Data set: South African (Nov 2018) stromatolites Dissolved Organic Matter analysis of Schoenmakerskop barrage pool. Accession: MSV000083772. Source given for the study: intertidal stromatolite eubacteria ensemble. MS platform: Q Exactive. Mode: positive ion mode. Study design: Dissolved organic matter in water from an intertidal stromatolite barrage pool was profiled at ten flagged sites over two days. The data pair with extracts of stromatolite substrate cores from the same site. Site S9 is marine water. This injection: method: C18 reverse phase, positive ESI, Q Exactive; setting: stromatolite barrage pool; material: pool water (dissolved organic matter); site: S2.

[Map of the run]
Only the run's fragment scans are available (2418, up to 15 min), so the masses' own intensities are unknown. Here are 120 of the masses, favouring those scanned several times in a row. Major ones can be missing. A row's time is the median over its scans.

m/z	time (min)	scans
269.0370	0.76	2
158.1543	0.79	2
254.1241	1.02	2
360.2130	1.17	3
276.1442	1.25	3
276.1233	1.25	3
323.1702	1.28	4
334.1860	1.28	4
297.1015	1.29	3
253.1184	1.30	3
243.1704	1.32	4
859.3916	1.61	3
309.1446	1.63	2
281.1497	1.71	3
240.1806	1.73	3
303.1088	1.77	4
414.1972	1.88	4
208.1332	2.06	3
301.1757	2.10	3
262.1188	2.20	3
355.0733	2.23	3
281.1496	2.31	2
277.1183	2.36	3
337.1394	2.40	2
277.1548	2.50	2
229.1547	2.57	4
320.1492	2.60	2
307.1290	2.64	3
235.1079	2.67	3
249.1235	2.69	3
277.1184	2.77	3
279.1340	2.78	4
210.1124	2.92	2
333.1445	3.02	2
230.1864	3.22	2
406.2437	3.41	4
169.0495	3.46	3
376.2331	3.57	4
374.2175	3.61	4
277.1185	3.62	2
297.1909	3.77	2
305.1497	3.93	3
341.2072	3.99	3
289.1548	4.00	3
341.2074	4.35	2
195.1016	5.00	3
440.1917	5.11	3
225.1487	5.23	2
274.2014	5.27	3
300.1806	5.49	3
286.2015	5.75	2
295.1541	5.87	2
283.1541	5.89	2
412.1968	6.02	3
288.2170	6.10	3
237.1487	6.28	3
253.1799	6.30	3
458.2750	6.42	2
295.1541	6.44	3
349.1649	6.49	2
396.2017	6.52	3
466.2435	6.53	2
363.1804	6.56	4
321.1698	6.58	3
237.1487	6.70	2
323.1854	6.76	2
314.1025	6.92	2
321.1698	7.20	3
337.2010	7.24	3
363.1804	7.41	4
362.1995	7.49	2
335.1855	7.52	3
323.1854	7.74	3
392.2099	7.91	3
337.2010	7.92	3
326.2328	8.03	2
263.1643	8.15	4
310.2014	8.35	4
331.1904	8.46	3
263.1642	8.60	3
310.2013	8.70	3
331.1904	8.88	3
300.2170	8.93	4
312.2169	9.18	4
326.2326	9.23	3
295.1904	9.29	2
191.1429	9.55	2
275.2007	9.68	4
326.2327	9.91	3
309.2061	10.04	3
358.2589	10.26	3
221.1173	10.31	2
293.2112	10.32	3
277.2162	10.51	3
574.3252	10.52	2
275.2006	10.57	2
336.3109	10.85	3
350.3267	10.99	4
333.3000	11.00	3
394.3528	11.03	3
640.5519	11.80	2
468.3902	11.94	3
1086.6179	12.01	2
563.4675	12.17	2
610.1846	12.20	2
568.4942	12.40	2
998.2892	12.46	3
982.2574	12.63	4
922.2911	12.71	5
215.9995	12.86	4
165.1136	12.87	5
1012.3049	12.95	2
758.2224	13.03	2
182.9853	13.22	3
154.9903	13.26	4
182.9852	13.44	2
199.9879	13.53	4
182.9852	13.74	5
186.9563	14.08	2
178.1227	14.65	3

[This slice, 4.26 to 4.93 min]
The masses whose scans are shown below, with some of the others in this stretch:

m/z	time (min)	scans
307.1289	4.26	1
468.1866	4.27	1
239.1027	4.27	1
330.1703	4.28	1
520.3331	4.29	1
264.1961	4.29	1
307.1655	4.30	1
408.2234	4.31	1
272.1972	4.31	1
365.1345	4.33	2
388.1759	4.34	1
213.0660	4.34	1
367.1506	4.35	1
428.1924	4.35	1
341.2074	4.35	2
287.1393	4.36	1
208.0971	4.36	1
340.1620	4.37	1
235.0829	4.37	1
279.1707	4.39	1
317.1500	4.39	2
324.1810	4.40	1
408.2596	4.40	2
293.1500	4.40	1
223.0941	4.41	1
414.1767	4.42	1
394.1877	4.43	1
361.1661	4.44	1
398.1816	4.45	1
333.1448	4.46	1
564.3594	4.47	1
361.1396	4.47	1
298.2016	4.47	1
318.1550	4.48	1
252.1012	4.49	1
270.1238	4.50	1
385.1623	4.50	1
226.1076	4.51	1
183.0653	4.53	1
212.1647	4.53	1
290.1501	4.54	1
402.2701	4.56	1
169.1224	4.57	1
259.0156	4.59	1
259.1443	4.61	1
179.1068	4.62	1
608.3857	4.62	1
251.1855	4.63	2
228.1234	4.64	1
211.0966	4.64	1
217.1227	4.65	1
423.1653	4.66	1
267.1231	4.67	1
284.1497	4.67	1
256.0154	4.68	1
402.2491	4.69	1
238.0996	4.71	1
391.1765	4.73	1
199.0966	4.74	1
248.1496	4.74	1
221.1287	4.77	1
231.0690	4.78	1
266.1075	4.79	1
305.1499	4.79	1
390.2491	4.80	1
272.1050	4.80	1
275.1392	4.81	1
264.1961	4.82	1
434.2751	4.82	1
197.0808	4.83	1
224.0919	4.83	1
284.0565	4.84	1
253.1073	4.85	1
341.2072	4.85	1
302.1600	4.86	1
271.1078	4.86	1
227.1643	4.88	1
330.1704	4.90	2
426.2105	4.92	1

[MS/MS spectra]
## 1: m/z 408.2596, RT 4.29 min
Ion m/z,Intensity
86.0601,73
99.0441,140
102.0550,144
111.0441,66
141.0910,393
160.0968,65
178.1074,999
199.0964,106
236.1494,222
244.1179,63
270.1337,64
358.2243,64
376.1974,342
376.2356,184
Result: Low-mass fragments fit 160.0968 C7H14NO3+, 141.0910 C8H13O2+, 111.0441 C6H7O2+, 102.0550 C4H8NO2+, 99.0441 C5H7O2+, 86.0601 C4H8NO+.

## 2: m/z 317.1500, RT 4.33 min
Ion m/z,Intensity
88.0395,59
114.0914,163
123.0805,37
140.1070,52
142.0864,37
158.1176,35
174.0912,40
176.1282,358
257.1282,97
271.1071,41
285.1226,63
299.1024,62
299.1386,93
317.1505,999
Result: Ion formula C17H21N2O4+; adduct and structure open. (p = 0.95).
Peak assignments: 88.0395 C3H6NO2+; 114.0914 C6H12NO+; 123.0805 C8H11O+; 140.1070 C8H14NO+; 142.0864 C7H12NO2+; 158.1176 C8H16NO2+; 174.0912 C11H12NO+; 257.1282 C15H17N2O2+ (loss of C2H4O2); 271.1071 C15H15N2O3+ (loss of C2H6O); 285.1226 C16H17N2O3+ (loss of CH4O); 299.1386 C17H19N2O3+ (loss of H2O); 317.1505 C17H21N2O4+ precursor

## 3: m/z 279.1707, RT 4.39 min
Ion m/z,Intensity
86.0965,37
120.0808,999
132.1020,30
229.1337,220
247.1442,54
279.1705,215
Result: [M+H]+ of C15H22N2O3; a weak lead is H-Phe-Leu-OH, CC(C)CC(NC(=O)C(N)Cc1ccccc1)C(=O)O or something close to it. (p = 0.53). Likely class: Carboxylic acids and derivatives.
Peak assignments: 120.0808 C8H10N+; 229.1337 C14H17N2O+; 247.1442 C14H19N2O2+ (loss of CH4O); 279.1705 C15H23N2O3+ precursor

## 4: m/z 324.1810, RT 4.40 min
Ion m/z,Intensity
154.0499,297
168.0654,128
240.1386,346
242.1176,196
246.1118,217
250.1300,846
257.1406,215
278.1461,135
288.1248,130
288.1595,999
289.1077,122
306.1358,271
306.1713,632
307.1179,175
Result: C17H26NO5+; most likely C17H25NO5 as [M+H]+. No structure assigned.

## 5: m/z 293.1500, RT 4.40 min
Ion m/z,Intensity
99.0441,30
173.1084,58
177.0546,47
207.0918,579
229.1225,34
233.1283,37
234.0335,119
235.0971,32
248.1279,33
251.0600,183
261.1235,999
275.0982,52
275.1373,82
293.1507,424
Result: C15H21N2O4+; most likely C15H20N2O4 as [M+H]+. No structure assigned. This scan alone may not settle the call. (p = 0.72).
Peak assignments: 177.0546 C10H9O3+; 207.0918 C14H11N2+; 261.1235 C14H17N2O3+ (loss of CH4O); 293.1507 C15H21N2O4+ precursor

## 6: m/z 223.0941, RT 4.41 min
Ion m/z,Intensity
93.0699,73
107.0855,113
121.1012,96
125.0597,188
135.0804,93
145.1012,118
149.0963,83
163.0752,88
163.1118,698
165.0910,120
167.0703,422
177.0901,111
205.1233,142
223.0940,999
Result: C10H16NaO4+; most likely C10H16O4 as [M+Na]+. No structure assigned. (p = 0.76).
Peak assignments: 93.0699 C7H9+; 107.0855 C8H11+; 125.0597 C7H9O2+ (loss of C3H7NaO2); 135.0804 C9H11O+; 149.0963 C10H13O+; 163.0752 C10H11O2+; 165.0910 C10H13O2+; 167.0703 C9H11O3+; 223.0940 C10H16NaO4+ precursor

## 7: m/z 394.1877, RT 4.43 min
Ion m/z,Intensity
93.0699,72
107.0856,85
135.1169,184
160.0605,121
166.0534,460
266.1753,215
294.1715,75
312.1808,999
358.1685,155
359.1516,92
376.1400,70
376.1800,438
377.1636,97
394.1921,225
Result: Low-mass fragments fit 160.0605 C6H10NO4+, 135.1169 C10H15+, 107.0856 C8H11+, 93.0699 C7H9+.

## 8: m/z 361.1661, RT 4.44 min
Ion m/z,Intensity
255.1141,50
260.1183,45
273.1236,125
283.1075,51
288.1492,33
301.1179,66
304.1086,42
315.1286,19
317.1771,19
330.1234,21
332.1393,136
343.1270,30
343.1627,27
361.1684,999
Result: Likely metal adduct ion. (p = 0.56)

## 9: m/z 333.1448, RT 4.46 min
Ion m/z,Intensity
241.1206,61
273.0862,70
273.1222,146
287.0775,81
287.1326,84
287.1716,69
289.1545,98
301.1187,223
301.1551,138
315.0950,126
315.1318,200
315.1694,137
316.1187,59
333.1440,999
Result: C17H21N2O5+; most likely C17H20N2O5 as [M+H]+. No structure assigned. (p = 0.79).
Peak assignments: 273.0862 C14H13N2O4+ (loss of C3H8O); 289.1545 C16H21N2O3+ (loss of CO2); 301.1187 C16H17N2O4+ (loss of CH4O); 316.1187 C17H18NO5+ (loss of NH3); 333.1440 C17H21N2O5+ precursor

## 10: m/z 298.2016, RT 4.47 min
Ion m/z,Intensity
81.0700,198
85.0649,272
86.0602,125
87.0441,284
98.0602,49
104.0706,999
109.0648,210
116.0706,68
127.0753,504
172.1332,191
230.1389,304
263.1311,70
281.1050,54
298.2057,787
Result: Losses from the precursor: C5H8 to 230.1389. Tentative formulas, best first: C16H28NO4+, score 0.83. If C16H28NO4+: fragments: 230.1389 C11H20NO4+, 172.1332 C9H18NO2+, 127.0753 C7H11O2+, 116.0706 C5H10NO2+, 109.0648 C7H9O+, 104.0706 C4H10NO2+, 98.0602 C5H8NO+, 87.0441 C4H7O2+, 86.0602 C4H8NO+, 85.0649 C5H9O+, 81.0700 C6H9+.

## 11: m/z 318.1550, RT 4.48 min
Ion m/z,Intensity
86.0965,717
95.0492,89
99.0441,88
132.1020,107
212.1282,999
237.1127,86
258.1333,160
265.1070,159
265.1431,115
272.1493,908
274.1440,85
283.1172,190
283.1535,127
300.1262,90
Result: Ion formula C14H24NO7+; adduct and structure open. (p = 1.00). Likely class: Carboxylic acids and derivatives.
Peak assignments: 86.0965 C5H12N+; 95.0492 C6H7O+; 99.0441 C5H7O2+; 132.1020 C6H14NO2+; 212.1282 C11H18NO3+; 237.1127 C13H17O4+; 258.1333 C12H20NO5+ (loss of C2H4O2); 265.1070 C14H17O5+ (loss of 2 H2O + NH3); 272.1493 C13H22NO5+ (loss of CH2O2); 283.1172 C14H19O6+ (loss of H2O + NH3)

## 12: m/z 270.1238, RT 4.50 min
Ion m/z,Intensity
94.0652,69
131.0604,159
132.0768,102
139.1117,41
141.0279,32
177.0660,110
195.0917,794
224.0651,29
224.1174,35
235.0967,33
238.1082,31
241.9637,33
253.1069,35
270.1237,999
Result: Tentatively 2-(dianilinomethylideneamino)acetic acid, O=C(O)CN=C(Nc1ccccc1)Nc1ccccc1 (C15H15N3O2, [M+H]+). (p = 0.65). Likely class: Benzene and substituted derivatives.
Ranked candidates for C15H15N3O2 [M+H]+: 2-(dianilinomethylideneamino)acetic acid, O=C(O)CN=C(Nc1ccccc1)Nc1ccccc1: 0.65; something else: 0.35
Peak assignments: 94.0652 C6H8N+; 131.0604 C8H7N2+; 132.0768 C4H10N3O2+; 177.0660 C9H9N2O2+ (loss of C6H7N); 195.0917 C13H11N2+ (loss of C2H5NO2); 224.1174 C14H14N3+ (loss of CH2O2); 270.1237 C15H16N3O2+ precursor

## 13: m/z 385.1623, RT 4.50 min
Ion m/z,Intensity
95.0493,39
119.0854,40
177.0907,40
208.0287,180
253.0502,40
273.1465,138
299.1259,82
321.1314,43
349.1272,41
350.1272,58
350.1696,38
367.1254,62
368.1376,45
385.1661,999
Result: Low-mass fragments fit 119.0854 C9H11+, 95.0493 C6H7O+. Tentative formulas, best first: C20H26NaO6+, score 0.18.

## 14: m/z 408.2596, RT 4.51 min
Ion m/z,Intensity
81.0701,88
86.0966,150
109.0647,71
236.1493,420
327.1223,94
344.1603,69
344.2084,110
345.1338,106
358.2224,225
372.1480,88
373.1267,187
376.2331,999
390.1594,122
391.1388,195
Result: Losses from the precursor: CH4O to 376.2331. Low-mass fragments fit 109.0647 C7H9O+, 86.0966 C5H12N+, 81.0701 C6H9+. Tentative formulas, best first: C19H38NO8+, score 0.29.

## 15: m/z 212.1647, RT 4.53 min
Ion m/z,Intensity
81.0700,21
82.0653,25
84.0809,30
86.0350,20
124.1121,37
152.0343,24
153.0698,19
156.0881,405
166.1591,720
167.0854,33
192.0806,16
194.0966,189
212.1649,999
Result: C12H22NO2+; most likely C12H21NO2 as [M+H]+. No structure assigned. (p = 0.85). Likely class: Carboxylic acids and derivatives.
Peak assignments: 84.0809 C5H10N+; 124.1121 C8H14N+ (loss of C4H8O2); 166.1591 C11H20N+ (loss of CH2O2); 212.1649 C12H22NO2+ precursor

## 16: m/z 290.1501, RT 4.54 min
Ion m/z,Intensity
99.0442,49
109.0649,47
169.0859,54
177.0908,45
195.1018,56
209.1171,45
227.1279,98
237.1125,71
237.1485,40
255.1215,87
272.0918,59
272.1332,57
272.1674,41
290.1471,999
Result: Low-mass fragments fit 169.0859 C9H13O3+, 109.0649 C7H9O+, 99.0442 C5H7O2+.

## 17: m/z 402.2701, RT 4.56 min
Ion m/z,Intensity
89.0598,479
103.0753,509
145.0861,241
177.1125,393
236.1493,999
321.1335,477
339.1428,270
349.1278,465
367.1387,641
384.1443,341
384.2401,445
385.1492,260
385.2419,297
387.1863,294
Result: Ion formula C17H40NO9+; adduct and structure open. This scan alone may not settle the call.

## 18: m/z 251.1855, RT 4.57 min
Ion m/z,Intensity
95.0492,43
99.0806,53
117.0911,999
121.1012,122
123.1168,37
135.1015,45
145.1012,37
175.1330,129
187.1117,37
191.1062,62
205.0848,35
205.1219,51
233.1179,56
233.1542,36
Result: Low-mass fragments fit 117.0911 C6H13O2+. Tentative formulas, best first: C12H27O5+, score 0.48.

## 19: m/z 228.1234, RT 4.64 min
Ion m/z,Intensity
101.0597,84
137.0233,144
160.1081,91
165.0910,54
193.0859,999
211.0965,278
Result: Ion formula C11H18NO4+; adduct and structure open. (p = 1.00).
Peak assignments: 101.0597 C5H9O2+; 165.0910 C10H13O2+ (loss of CH5NO2); 193.0859 C11H13O3+ (loss of H2O + NH3); 211.0965 C11H15O4+ (loss of NH3)

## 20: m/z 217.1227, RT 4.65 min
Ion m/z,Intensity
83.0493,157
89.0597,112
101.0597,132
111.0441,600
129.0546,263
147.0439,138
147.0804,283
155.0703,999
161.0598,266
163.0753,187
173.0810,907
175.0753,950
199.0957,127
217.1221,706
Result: Ion formula probably C14H17O2+. May be an in-source fragment. (p = 0.68).
Peak assignments: 83.0493 C5H7O+; 101.0597 C5H9O2+; 111.0441 C6H7O2+; 147.0439 C9H7O2+ (loss of C5H10); 147.0804 C10H11O+ (loss of C4H6O); 161.0598 C10H9O2+ (loss of C4H8); 163.0753 C10H11O2+ (loss of C4H6); 175.0753 C11H11O2+ (loss of C3H6); 217.1221 C14H17O2+ precursor

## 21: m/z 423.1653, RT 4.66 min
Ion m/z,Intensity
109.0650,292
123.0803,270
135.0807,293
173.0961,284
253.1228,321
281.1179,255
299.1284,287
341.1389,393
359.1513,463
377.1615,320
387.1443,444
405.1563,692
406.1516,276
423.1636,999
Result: C21H27O9+; most likely C21H26O9 as [M+H]+. No structure assigned. (p = 0.92). Likely class: Prenol lipids.
Peak assignments: 109.0650 C7H9O+; 123.0803 C8H11O+; 135.0807 C9H11O+; 173.0961 C12H13O+; 253.1228 C17H17O2+; 281.1179 C18H17O3+; 299.1284 C18H19O4+; 341.1389 C20H21O5+; 387.1443 C21H23O7+ (loss of 2 H2O); 423.1636 C21H27O9+ precursor

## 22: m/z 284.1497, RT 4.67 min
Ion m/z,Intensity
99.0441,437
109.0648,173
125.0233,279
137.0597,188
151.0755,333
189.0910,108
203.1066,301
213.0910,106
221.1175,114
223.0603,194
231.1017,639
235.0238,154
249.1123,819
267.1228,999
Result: C14H22NO5+; most likely C14H18O5 as [M+NH4]+. No structure assigned. (p = 0.98).
Peak assignments: 99.0441 C5H7O2+; 109.0648 C7H9O+; 125.0233 C6H5O3+; 137.0597 C8H9O2+; 151.0755 C9H11O2+; 189.0910 C12H13O2+; 203.1066 C13H15O2+; 213.0910 C14H13O2+; 221.1175 C13H17O3+ (loss of CH5NO2); 231.1017 C14H15O3+ (loss of 2 H2O + NH3); 249.1123 C14H17O4+ (loss of H2O + NH3); 267.1228 C14H19O5+ (loss of NH3)

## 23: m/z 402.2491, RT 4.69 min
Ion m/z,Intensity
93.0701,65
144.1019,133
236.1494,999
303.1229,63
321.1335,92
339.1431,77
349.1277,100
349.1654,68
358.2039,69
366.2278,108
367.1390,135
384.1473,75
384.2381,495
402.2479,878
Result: Losses from the precursor: H2O to 384.2381, 2 H2O to 366.2278. Tentative formulas, best first: C20H36NO7+, score 0.92. The first would be C20H35NO7 as [M+H]+. If C20H36NO7+: fragments: 384.2381 C20H34NO6+, 366.2278 C20H32NO5+, 236.1494 C10H22NO5+, 144.1019 C7H14NO2+, 93.0701 C7H9+.

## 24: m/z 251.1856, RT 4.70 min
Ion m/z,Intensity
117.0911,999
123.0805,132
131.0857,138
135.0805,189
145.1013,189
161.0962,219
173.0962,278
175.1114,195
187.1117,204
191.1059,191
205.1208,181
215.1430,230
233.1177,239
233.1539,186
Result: Low-mass fragments fit 117.0911 C6H13O2+. Tentative formulas, best first: C12H27O5+, score 0.13.

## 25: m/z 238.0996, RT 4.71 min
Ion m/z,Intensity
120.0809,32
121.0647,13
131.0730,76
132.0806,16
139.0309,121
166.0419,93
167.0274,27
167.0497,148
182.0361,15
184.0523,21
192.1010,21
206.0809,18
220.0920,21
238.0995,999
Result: Ion formula C13H17ClNO+; adduct and structure open. (p = 0.99).
Peak assignments: 120.0809 C8H10N+; 121.0647 C8H9O+; 131.0730 C9H9N+•; 132.0806 C9H10N+; 139.0309 C8H8Cl+ (loss of C5H9NO); 166.0419 C9H9ClN+ (loss of C4H8O); 167.0497 C9H10ClN+•; 182.0361 C9H9ClNO+ (loss of C4H8); 184.0523 C9H11ClNO+ (loss of C4H6); 238.0995 C13H17ClNO+ precursor

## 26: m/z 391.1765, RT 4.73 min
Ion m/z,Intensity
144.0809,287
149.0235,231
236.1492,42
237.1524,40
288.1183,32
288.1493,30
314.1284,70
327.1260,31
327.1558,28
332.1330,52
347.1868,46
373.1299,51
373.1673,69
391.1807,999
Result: Losses from the precursor: CO2 to 347.1868. Tentative formulas, best first: C22H23N4O3+, score 0.61. The first would be C22H22N4O3 as [M+H]+. If C22H23N4O3+: fragment formulas: 347.1868 C21H23N4O+, 314.1284 C20H16N3O+, 288.1493 C19H18N3+, 149.0235 C8H5O3+, 144.0809 C10H10N+.

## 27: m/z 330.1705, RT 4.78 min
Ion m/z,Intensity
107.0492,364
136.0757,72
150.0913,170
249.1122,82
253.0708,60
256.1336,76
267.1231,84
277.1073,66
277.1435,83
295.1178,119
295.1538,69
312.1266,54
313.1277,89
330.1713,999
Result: Ion formula probably C19H24NO4+. (p = 0.82).
Peak assignments: 107.0492 C7H7O+; 136.0757 C8H10NO+; 150.0913 C9H12NO+; 249.1122 C14H17O4+ (loss of C5H7N); 256.1336 C16H18NO2+ (loss of C3H6O2); 277.1435 C16H21O4+ (loss of C3H3N); 330.1713 C19H24NO4+ precursor

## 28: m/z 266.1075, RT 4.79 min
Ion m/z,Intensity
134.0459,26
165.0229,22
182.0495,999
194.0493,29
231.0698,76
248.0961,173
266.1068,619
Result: Likely CSc1nc(NCC=C(C)CO)c2[nH]cnc2n1 (C11H15N5OS, [M+H]+). (p = 0.80). Likely class: Imidazopyrimidines.
Ranked candidates for C11H15N5OS [M+H]+: CSc1nc(NCC=C(C)CO)c2[nH]cnc2n1: 0.80; something else: 0.20
Peak assignments: 182.0495 C6H8N5S+ (piece *Nc1nc(SC)nc2nc[nH]c12); 231.0698 C11H11N4S+ (loss of H2O + NH3); 248.0961 C11H14N5S+ (loss of H2O); 266.1068 C11H16N5OS+ precursor

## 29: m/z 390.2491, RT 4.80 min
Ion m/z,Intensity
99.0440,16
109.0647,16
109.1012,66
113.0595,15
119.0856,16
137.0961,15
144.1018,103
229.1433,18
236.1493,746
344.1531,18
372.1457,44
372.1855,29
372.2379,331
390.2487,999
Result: Ion formula probably C19H36NO7+. (p = 0.59).
Peak assignments: 109.1012 C8H13+; 144.1018 C7H14NO2+; 236.1493 C10H22NO5+; 372.2379 C19H34NO6+ (loss of H2O); 390.2487 C19H36NO7+ precursor

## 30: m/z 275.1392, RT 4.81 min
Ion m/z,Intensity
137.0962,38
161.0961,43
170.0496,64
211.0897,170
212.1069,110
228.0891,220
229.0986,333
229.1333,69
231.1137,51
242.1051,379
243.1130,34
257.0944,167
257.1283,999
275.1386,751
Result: C15H19N2O3+; most likely C15H18N2O3 as [M+H]+. No structure assigned. (p = 0.71).
Peak assignments: 161.0961 C11H13O+; 212.1069 C14H14NO+ (loss of CH5NO2); 228.0891 C13H12N2O2+•; 229.1333 C14H17N2O+ (loss of CH2O2); 231.1137 C13H15N2O2+ (loss of C2H4O); 242.1051 C14H14N2O2+•; 257.1283 C15H17N2O2+ (loss of H2O); 275.1386 C15H19N2O3+ precursor

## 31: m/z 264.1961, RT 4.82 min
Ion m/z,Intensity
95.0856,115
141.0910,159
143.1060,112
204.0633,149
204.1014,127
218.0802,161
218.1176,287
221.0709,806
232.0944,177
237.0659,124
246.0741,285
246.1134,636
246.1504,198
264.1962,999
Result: Ion formula probably C16H26NO2+. This scan alone may not settle the call.

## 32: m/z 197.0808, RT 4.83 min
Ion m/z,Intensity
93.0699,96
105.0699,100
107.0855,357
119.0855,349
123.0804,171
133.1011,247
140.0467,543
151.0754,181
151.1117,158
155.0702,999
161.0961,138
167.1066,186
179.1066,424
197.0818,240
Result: C10H13O4+; most likely C10H12O4 as [M+H]+. No structure assigned. (p = 0.97).
Ranked candidates for C10H12O4 [M+H]+: 3',5'-Dimethoxy-4'-hydroxyacetophenone, COc1cc(C(C)=O)cc(OC)c1O: 0.15; 1-(3-hydroxy-4,5-dimethoxyphenyl)ethanone, COc1cc(C(C)=O)cc(O)c1OC: 0.04; something else: 0.81
Peak assignments: 93.0699 C7H9+; 105.0699 C8H9+ (loss of C2H4O4); 107.0855 C8H11+ (loss of C2H2O4); 119.0855 C9H11+ (loss of CH2O4); 123.0804 C8H11O+ (loss of C2H2O3); 140.0467 C7H8O3+•; 151.0754 C9H11O2+ (loss of CH2O2); 155.0702 C8H11O3+ (loss of C2H2O); 197.0818 C10H13O4+ precursor

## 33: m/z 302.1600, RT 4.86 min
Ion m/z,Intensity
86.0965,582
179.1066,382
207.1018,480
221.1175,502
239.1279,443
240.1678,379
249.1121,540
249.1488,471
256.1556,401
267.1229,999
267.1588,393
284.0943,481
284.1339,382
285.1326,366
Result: Ion formula C14H24NO6+; adduct and structure open. (p = 0.99).
Peak assignments: 179.1066 C11H15O2+; 207.1018 C12H15O3+; 221.1175 C13H17O3+; 239.1279 C13H19O4+ (loss of CH5NO2); 249.1121 C14H17O4+ (loss of 2 H2O + NH3); 267.1229 C14H19O5+ (loss of H2O + NH3); 285.1326 C14H21O6+ (loss of NH3)

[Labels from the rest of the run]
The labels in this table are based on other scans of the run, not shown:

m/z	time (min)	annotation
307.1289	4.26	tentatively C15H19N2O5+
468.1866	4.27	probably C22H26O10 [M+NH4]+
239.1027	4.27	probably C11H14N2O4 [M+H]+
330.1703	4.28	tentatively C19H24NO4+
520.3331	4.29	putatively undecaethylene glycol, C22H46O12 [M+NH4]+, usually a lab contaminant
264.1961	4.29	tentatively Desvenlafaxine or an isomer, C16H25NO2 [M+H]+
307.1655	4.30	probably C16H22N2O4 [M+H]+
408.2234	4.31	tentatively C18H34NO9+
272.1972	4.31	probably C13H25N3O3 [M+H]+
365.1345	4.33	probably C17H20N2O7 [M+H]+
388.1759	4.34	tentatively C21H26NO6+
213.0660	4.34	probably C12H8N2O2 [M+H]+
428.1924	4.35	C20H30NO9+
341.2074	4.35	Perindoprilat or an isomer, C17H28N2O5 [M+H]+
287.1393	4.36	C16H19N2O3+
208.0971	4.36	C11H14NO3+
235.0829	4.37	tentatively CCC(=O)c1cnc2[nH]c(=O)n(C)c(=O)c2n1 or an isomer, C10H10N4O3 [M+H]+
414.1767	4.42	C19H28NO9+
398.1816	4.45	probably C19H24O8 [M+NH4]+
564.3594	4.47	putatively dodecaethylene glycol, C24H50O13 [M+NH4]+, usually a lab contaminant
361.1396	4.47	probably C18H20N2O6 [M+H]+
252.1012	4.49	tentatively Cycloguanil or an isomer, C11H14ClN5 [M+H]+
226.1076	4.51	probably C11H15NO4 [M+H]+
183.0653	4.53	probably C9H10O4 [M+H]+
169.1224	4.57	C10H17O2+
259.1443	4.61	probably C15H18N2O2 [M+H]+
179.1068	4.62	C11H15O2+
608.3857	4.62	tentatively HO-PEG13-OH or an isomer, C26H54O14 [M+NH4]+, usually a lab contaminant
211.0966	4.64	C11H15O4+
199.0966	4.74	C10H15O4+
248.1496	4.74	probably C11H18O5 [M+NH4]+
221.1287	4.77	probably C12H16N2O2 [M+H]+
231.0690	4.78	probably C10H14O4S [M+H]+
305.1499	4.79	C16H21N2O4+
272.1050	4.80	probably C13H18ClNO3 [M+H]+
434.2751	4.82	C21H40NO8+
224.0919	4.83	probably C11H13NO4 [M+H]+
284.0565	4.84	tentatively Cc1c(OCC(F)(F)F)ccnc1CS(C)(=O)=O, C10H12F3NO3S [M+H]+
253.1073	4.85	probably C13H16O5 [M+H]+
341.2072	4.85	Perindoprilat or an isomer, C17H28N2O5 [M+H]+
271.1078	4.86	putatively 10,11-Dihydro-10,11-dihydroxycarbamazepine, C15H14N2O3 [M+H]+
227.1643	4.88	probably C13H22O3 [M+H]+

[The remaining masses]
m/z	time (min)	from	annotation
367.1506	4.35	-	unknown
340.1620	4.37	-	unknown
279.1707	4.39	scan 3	tentatively H-Phe-Leu-OH or an isomer, C15H22N2O3 [M+H]+
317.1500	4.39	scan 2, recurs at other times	C17H21N2O4+ (perhaps background, or a peak's tail)
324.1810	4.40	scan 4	probably C17H25NO5 [M+H]+
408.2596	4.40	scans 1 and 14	unknown
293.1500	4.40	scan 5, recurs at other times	probably C15H20N2O4 [M+H]+ (perhaps background, or a peak's tail)
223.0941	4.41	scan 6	probably C10H16O4 [M+Na]+
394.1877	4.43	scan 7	unknown
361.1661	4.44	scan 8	probably a metal adduct ion
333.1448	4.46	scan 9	probably C17H20N2O5 [M+H]+
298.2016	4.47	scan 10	unknown
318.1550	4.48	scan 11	C14H24NO7+
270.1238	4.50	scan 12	tentatively 2-(dianilinomethylideneamino)acetic acid, C15H15N3O2 [M+H]+
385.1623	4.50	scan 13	unknown
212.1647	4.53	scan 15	probably C12H21NO2 [M+H]+
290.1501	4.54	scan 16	unknown
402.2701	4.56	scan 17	probably C17H40NO9+
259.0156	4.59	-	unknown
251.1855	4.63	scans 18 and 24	unknown
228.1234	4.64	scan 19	C11H18NO4+
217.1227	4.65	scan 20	tentatively C14H17O2+
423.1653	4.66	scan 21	probably C21H26O9 [M+H]+
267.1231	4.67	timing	probably [M+H]+ of the molecule that gives 284.1497 (C14H18O5)
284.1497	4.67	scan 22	probably C14H18O5 [M+NH4]+
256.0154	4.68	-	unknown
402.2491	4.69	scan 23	unknown
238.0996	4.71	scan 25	C13H17ClNO+
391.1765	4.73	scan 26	unknown
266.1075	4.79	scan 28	likely CSc1nc(NCC=C(C)CO)c2[nH]cnc2n1, C11H15N5OS [M+H]+
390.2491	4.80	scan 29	tentatively C19H36NO7+
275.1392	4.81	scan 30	probably C15H18N2O3 [M+H]+
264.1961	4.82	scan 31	tentatively C16H26NO2+
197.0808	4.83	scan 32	probably C10H12O4 [M+H]+
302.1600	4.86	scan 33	C14H24NO6+
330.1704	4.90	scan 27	tentatively C19H24NO4+
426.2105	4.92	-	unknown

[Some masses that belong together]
- At 4.67 min, 2 masses probably come from one molecule, C14H18O5: 284.1497 [M+NH4]+ and 267.1231 [M+H]+.